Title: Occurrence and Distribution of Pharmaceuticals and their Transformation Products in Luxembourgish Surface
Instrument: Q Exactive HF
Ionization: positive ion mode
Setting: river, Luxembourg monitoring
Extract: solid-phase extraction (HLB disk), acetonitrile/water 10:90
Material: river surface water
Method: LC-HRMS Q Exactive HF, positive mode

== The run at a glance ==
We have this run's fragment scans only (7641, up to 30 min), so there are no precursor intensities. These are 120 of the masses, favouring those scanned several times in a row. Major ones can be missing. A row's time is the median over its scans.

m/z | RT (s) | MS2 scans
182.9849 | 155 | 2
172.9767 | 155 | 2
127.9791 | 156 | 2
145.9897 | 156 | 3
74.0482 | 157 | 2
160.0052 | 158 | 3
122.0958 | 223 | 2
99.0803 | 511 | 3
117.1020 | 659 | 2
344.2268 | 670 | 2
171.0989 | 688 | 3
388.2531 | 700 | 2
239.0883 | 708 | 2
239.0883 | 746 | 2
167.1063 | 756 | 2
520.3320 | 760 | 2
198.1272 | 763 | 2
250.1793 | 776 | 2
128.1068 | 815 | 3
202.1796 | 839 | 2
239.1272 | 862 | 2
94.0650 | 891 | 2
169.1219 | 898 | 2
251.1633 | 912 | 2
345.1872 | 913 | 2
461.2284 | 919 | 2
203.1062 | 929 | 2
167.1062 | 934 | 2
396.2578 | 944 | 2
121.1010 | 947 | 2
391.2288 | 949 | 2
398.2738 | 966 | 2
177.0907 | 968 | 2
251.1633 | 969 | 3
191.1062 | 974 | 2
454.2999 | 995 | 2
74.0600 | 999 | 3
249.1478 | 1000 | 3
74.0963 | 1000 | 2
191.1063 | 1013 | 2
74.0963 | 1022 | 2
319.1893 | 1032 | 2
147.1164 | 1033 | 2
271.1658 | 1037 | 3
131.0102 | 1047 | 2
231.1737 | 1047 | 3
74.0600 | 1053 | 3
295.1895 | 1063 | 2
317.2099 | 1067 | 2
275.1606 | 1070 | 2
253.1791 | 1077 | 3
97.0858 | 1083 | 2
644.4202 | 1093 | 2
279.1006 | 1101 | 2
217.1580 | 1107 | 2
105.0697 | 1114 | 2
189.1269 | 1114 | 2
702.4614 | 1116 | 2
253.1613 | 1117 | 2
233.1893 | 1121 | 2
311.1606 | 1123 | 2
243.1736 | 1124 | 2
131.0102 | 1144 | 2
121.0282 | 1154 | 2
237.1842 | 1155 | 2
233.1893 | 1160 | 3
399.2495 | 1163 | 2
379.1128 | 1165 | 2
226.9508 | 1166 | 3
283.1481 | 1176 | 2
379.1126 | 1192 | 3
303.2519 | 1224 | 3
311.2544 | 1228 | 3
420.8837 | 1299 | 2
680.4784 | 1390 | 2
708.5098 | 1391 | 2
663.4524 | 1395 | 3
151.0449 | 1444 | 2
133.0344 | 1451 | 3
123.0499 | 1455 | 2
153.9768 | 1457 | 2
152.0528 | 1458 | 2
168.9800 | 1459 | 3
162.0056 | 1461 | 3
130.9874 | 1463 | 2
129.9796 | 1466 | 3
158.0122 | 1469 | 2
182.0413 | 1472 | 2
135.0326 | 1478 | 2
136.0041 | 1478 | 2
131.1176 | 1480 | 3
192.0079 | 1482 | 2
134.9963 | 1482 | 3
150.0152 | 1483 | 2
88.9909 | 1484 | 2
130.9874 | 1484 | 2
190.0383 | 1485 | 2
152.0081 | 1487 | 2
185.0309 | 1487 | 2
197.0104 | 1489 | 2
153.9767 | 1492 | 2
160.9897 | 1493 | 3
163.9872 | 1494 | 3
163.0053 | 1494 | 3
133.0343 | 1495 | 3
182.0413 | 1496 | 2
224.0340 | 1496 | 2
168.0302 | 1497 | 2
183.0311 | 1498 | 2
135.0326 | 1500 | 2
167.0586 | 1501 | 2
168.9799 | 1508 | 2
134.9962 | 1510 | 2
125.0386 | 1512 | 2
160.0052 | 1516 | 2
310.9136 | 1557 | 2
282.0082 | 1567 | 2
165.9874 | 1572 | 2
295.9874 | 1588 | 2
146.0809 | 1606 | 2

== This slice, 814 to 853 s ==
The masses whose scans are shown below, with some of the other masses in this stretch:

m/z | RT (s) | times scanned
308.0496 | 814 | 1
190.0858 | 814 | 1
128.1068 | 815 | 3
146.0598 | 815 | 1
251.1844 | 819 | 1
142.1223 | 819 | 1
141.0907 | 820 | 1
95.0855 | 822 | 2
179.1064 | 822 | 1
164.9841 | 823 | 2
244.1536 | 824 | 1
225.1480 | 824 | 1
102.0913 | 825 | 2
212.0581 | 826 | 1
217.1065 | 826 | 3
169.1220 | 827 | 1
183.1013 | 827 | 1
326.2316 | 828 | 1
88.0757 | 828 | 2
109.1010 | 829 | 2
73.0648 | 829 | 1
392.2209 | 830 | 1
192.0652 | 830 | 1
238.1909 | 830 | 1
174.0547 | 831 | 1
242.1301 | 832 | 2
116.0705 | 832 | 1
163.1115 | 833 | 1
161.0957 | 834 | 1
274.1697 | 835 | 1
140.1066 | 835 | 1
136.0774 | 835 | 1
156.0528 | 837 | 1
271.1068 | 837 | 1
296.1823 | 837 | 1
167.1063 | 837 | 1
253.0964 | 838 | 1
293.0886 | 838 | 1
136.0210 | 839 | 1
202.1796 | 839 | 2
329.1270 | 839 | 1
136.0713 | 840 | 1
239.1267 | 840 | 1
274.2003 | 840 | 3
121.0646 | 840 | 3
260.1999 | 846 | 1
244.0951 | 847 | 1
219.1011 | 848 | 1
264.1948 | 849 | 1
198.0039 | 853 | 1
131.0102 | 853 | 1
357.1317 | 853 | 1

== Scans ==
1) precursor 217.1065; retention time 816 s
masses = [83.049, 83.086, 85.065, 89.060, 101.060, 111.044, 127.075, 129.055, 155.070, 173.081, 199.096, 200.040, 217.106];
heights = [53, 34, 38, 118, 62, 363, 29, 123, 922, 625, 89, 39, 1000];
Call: Tentatively Lactone G (AA-DEG), O=C1CCCCC(=O)OCCOCCO1 or a related isomer (C10H16O5, [M+H]+). (p = 0.61).
Chance of each structure for C10H16O5 [M+H]+: Lactone G (AA-DEG), O=C1CCCCC(=O)OCCOCCO1 (0.47); not listed (0.53)
Assigned peaks: 83.049 C5H7O+; 85.065 C5H9O+; 89.060 C4H9O2+; 101.060 C5H9O2+; 111.044 C6H7O2+; 129.055 C6H9O3+ loss of C4H8O2; 155.070 C8H11O3+ loss of C2H6O2; 173.081 C8H13O4+ loss of C2H4O; 199.096 C10H15O4+ loss of H2O; 217.106 precursor

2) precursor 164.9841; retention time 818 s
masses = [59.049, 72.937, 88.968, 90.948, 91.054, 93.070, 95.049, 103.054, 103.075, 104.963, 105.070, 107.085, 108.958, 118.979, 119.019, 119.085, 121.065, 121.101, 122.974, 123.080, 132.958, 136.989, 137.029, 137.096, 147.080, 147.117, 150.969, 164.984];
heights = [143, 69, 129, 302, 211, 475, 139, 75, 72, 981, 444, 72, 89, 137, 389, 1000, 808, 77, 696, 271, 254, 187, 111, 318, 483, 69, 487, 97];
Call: Probably not a sample metabolite as such: iron adduct ion, FeC3H9O4+. A better scan would help confirm this. (p = 0.95)

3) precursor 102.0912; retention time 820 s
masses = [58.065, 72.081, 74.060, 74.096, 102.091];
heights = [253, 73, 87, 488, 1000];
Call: The ion is C5H12NO+. (p = 0.94).
Assigned peaks: 58.065 C3H8N+ loss of C2H4O; 72.081 C4H10N+ loss of CH2O; 74.060 C3H8NO+ loss of C2H4; 74.096 C4H12N+ loss of CO; 102.091 precursor

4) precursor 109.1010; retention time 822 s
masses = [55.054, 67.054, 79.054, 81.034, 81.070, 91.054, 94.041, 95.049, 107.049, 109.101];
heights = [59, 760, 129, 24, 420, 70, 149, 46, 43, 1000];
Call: The ion is C8H13+. (p = 1.00).
Assigned peaks: 55.054 C4H7+ loss of C4H6; 67.054 C5H7+ loss of C3H6; 79.054 C6H7+ loss of C2H6; 81.070 C6H9+ loss of C2H4; 109.101 precursor

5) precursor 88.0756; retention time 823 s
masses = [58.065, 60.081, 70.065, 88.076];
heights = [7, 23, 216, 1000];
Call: C4H10NO+; most likely C4H9NO as [M+H]+. No structure assigned. (p = 0.98).
Chance of each structure for C4H9NO [M+H]+: 2-(1-Aziridinyl)ethanol, OCCN1CC1 (0.34); 3-aminobut-3-en-2-ol, C=C(N)C(C)O (0.09); (1-methylaziridin-2-yl)methanol, CN1CC1CO (0.08); not listed (0.49)
Assigned peaks: 60.081 C3H10N+ loss of CO; 70.065 C4H8N+ loss of H2O; 88.076 precursor

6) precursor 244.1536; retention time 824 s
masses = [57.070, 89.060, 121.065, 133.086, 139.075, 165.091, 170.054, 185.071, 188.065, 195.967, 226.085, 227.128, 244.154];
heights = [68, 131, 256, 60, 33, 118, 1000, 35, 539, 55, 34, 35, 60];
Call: Ion formula probably C12H22NO4+. Much of the strong signal is not assigned to this ion.

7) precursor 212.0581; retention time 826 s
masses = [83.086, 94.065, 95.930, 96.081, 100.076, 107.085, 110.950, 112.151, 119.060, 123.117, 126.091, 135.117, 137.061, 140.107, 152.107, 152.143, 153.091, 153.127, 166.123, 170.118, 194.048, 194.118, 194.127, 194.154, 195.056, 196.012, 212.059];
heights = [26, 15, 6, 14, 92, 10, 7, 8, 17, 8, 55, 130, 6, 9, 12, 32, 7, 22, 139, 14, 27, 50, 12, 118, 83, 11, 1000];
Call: Precursor loses H2O to 194.048. By mass alone: 119.060 C7H7N2+, 107.085 C8H11+, 96.081 C6H10N+, 94.065 C6H8N+, 83.086 C6H11+. No formula scored well. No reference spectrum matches.

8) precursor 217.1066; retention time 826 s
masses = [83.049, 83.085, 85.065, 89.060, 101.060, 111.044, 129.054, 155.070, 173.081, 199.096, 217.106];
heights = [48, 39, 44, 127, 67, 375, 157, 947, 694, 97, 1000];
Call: The ion is C10H17O5+. (p = 0.99).
Assigned peaks: 83.049 C5H7O+; 83.085 C6H11+; 85.065 C5H9O+; 89.060 C4H9O2+; 101.060 C5H9O2+; 111.044 C6H7O2+; 129.054 C6H9O3+ loss of C4H8O2; 155.070 C8H11O3+ loss of C2H6O2; 173.081 C8H13O4+ loss of C2H4O; 199.096 C10H15O4+ loss of H2O; 217.106 precursor

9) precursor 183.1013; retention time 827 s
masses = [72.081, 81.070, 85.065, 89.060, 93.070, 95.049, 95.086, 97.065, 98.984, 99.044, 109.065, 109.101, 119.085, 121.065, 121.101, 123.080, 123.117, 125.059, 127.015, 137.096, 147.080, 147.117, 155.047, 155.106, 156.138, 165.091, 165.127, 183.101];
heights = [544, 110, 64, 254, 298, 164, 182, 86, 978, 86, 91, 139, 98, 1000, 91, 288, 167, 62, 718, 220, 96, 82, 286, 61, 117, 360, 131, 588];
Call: C10H15O3+; most likely C10H14O3 as [M+H]+. No structure assigned. (p = 0.90).
Assigned peaks: 81.070 C6H9+; 85.065 C5H9O+ loss of C5H6O2; 89.060 C4H9O2+ loss of C6H6O; 93.070 C7H9+ loss of C3H6O3; 95.049 C6H7O+ loss of C4H8O2; 95.086 C7H11+ loss of C3H4O3; 97.065 C6H9O+ loss of C4H6O2; 99.044 C5H7O2+ loss of C5H8O; 109.065 C7H9O+ loss of C3H6O2; 109.101 C8H13+ loss of C2H2O3; 119.085 C9H11+ loss of CH2O2 + H2O; 121.065 C8H9O+ loss of C2H6O2; 121.101 C9H13+ loss of CH2O3; 123.080 C8H11O+ loss of C2H4O2; 125.059 C7H9O2+ loss of C3H6O; 137.096 C9H13O+ loss of CH2O2; 147.080 C10H11O+ loss of 2 H2O; 155.106 C9H15O2+ loss of CO; 165.091 C10H13O2+ loss of H2O; 183.101 precursor

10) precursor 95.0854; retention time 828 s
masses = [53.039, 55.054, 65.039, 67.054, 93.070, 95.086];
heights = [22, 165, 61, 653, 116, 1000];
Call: The ion is C7H11+. (p = 1.00).
Assigned peaks: 55.054 C4H7+ loss of C3H4; 65.039 C5H5+ loss of C2H6; 67.054 C5H7+ loss of C2H4; 95.086 precursor

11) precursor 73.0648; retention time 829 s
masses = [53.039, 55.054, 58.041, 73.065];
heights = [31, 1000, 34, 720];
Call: C4H9O+; most likely C4H8O as [M+H]+. No structure assigned. (p = 0.95).
Chance of each structure for C4H8O [M+H]+: Butanone, CCC(C)=O (0.47); 2-methylpropanal, CC(C)C=O (0.11); not listed (0.42)
Assigned peaks: 55.054 C4H7+ loss of H2O; 73.065 precursor

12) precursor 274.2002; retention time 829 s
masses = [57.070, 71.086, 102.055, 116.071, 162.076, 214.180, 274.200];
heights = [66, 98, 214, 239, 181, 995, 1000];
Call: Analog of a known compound (CCCCCCCCNC(CC(=O)O)C(=O)O); mass difference +28.0313, +C2H4. Formula C14H27NO4, [M+H]+. The formula is firmer than the structure.
Assigned peaks: 57.070 C4H9+; 71.086 C5H11+; 102.055 C4H8NO2+; 116.071 C5H10NO2+; 162.076 C6H12NO4+; 214.180 C12H24NO2+ loss of C2H4O2; 274.200 precursor

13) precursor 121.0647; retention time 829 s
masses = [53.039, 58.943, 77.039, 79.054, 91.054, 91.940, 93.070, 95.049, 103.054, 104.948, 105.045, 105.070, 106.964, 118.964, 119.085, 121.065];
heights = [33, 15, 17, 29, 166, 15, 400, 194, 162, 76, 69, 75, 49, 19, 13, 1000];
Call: The ion is C8H9O+. (p = 1.00).
Assigned peaks: 53.039 C4H5+ loss of C4H4O; 77.039 C6H5+ loss of C2H4O; 79.054 C6H7+ loss of C2H2O; 91.054 C7H7+ loss of CH2O; 93.070 C7H9+ loss of CO; 95.049 C6H7O+ loss of C2H2; 103.054 C8H7+ loss of H2O; 121.065 precursor

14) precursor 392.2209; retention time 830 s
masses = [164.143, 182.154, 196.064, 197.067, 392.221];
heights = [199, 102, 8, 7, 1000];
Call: Tentatively Trospium, O=C(OC1CC2CCC(C1)[N+]21CCCC1)C(O)(c1ccccc1)c1ccccc1 (C25H30NO3, [M]+). (p = 0.66). Likely class: Benzene and substituted derivatives.
Chance of each structure for C25H30NO3 [M]+: Trospium, O=C(OC1CC2CCC(C1)[N+]21CCCC1)C(O)(c1ccccc1)c1ccccc1 (0.66); O=C(OC1CCC[N+]12C1CCCC2CC1)C(O)(c1ccccc1)c1ccccc1 (0.04); O=C(OC1CCC2CCC1[N+]21CCCC1)C(O)(c1ccccc1)c1ccccc1 (0.03); not listed (0.27)
Assigned peaks: 164.143 C11H18N+; 182.154 C11H20NO+; 392.221 precursor

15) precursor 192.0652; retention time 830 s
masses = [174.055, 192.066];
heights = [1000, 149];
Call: C10H10NO3+; most likely C10H9NO3 as [M+H]+. No structure assigned. (p = 0.86).
Assigned peaks: 174.055 C10H8NO2+ loss of H2O; 192.066 precursor

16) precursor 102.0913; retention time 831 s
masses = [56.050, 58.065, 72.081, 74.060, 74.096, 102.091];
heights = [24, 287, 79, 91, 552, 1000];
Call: The ion is C5H12NO+. (p = 0.94).
Assigned peaks: 56.050 C3H6N+ loss of C2H6O; 58.065 C3H8N+ loss of C2H4O; 72.081 C4H10N+ loss of CH2O; 74.060 C3H8NO+ loss of C2H4; 74.096 C4H12N+ loss of CO; 102.091 precursor

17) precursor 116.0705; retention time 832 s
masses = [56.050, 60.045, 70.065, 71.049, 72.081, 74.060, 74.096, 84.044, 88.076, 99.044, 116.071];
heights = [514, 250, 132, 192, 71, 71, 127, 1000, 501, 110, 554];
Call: The ion is C5H10NO2+. (p = 1.00).
Assigned peaks: 56.050 C3H6N+ loss of C2H4O2; 60.045 C2H6NO+ loss of C3H4O; 70.065 C4H8N+ loss of CH2O2; 71.049 C4H7O+ loss of CH3NO; 72.081 C4H10N+ loss of CO2; 74.060 C3H8NO+ loss of C2H2O; 84.044 C4H6NO+ loss of CH4O; 88.076 C4H10NO+ loss of CO; 99.044 C5H7O2+ loss of NH3; 116.071 precursor

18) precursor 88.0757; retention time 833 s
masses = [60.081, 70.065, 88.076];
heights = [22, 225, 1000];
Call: C4H10NO+; most likely C4H9NO as [M+H]+. No structure assigned. (p = 0.97).
Chance of each structure for C4H9NO [M+H]+: Morpholine, C1COCCN1 (0.11); 2-(1-Aziridinyl)ethanol, OCCN1CC1 (0.06); not listed (0.83)
Assigned peaks: 60.081 C3H10N+ loss of CO; 70.065 C4H8N+ loss of H2O; 88.076 precursor

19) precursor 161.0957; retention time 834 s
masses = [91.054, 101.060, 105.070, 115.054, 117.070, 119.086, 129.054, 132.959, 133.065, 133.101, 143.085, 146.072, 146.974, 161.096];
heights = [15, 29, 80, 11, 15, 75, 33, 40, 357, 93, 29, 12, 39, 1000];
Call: The ion is C11H13O+. (p = 1.00).
Assigned peaks: 91.054 C7H7+ loss of C4H6O; 105.070 C8H9+ loss of C3H4O; 117.070 C9H9+ loss of C2H4O; 119.086 C9H11+ loss of C2H2O; 133.065 C9H9O+ loss of C2H4; 133.101 C10H13+ loss of CO; 143.085 C11H11+ loss of H2O; 161.096 precursor

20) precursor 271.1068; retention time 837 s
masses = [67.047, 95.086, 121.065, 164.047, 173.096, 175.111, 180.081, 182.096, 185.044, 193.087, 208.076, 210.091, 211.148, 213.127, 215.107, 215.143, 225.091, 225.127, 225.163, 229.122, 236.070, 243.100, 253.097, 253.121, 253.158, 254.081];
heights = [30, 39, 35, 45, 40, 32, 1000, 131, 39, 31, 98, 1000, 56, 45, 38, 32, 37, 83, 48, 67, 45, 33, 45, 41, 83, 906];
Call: Level 3: C15H14N2O3 | [M+H]+ | 10,11-Dihydro-10,11-dihydroxycarbamazepine or isomer | NC(=O)N1c2ccccc2C(O)C(O)c2ccccc21.
Assigned peaks: 180.081 C13H10N+ loss of C2H5NO3; 182.096 C13H12N+ loss of C2H3NO3; 208.076 C14H10NO+ loss of CH5NO2; 210.091 C14H12NO+ loss of CH3NO2; 236.070 C15H10NO2+ loss of H2O + NH3; 253.097 C15H13N2O2+ loss of H2O; 254.081 C15H12NO3+ loss of NH3

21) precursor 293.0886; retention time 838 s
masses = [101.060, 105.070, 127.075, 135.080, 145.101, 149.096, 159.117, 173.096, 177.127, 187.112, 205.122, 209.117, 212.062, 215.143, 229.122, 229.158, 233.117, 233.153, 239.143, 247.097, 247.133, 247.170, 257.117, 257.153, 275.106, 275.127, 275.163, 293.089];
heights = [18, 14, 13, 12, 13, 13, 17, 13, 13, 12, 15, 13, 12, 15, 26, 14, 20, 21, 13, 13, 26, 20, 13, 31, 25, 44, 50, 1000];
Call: Comes out with scan 20, and together they fit one molecule, C15H14N2O3, as [M+H]+ there and [M+Na]+ here. That would make the ion C15H14N2NaO3+.

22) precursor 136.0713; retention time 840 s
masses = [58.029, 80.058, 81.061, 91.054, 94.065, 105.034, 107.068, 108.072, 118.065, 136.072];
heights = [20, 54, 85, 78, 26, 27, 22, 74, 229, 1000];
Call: By mass alone: 58.029 C2H4NO+. No formula scored well. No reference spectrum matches.

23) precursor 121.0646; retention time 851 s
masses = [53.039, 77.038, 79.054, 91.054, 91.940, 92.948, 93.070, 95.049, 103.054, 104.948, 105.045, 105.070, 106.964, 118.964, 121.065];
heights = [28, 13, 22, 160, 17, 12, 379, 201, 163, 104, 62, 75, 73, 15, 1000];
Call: The ion is C8H9O+. Possibly formed in the source. (p = 1.00).
Assigned peaks: 53.039 C4H5+ loss of C4H4O; 79.054 C6H7+ loss of C2H2O; 91.054 C7H7+ loss of CH2O; 93.070 C7H9+ loss of CO; 95.049 C6H7O+ loss of C2H2; 103.054 C8H7+ loss of H2O; 121.065 precursor

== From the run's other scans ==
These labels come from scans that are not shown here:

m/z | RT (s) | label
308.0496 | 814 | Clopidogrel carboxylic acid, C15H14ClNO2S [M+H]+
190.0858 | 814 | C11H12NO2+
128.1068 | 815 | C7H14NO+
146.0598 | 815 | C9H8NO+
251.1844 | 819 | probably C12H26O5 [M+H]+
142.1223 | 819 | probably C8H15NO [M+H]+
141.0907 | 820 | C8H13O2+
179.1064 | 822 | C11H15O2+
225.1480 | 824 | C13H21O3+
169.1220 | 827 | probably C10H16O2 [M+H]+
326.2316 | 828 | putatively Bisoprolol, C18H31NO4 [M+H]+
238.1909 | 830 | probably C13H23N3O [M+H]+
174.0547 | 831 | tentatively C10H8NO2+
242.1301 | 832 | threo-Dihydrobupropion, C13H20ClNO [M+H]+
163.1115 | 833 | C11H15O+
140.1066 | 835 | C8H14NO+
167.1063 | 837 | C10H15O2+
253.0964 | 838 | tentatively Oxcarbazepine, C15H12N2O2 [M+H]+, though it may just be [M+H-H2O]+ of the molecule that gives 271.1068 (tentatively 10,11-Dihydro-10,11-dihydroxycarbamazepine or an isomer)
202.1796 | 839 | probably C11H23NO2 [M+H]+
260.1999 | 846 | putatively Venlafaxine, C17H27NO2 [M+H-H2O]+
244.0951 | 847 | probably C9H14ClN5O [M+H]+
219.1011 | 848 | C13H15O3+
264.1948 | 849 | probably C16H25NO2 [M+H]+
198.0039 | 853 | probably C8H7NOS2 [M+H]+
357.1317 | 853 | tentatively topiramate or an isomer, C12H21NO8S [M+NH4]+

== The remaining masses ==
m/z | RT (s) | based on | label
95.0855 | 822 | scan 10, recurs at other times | C7H11+ (perhaps background, or a peak's tail)
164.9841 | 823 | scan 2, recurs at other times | probably an iron adduct ion (perhaps background, or a peak's tail)
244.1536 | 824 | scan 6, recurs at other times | tentatively C12H22NO4+ (the spectrum may be mixed) (perhaps background, or a peak's tail)
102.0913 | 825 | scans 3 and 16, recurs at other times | C5H12NO+ (perhaps background, or a peak's tail)
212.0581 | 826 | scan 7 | unassigned
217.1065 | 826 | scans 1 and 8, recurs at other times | tentatively Lactone G (AA-DEG) or an isomer, C10H16O5 [M+H]+, usually a lab contaminant (perhaps background, or a peak's tail)
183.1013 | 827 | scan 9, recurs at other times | probably C10H14O3 [M+H]+ (perhaps background, or a peak's tail)
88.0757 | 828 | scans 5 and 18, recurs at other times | probably C4H9NO [M+H]+ (perhaps background, or a peak's tail)
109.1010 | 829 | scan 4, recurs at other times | C8H13+ (perhaps background, or a peak's tail)
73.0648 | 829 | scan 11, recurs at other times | probably C4H8O [M+H]+ (perhaps background, or a peak's tail)
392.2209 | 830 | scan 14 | tentatively Trospium, C25H30NO3 [M]+
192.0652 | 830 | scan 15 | probably C10H9NO3 [M+H]+
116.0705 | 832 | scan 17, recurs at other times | C5H10NO2+ (perhaps background, or a peak's tail)
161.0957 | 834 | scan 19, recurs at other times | C11H13O+ (perhaps background, or a peak's tail)
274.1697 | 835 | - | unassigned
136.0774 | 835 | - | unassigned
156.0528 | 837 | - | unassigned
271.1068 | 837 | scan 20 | tentatively 10,11-Dihydro-10,11-dihydroxycarbamazepine or an isomer, C15H14N2O3 [M+H]+
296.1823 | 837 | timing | probably [M+Na]+ of the molecule that gives 274.2003 (C14H27NO4)
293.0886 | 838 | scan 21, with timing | probably [M+Na]+ of the molecule that gives 271.1068 (tentatively 10,11-Dihydro-10,11-dihydroxycarbamazepine or an isomer)
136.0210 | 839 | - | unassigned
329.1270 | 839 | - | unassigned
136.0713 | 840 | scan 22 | unassigned
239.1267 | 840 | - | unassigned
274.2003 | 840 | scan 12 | probably C14H27NO4 [M+H]+
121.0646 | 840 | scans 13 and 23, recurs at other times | C8H9O+ (perhaps background, or a peak's tail)
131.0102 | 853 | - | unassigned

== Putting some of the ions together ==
- At 837 s, 2 masses probably come from one molecule, tentatively 10,11-Dihydro-10,11-dihydroxycarbamazepine or an isomer (C15H14N2O3): 271.1068 [M+H]+ and 293.0886 [M+Na]+.
- At 840 s, 2 masses probably come from one molecule, C14H27NO4: 274.2003 [M+H]+ and 296.1823 [M+Na]+.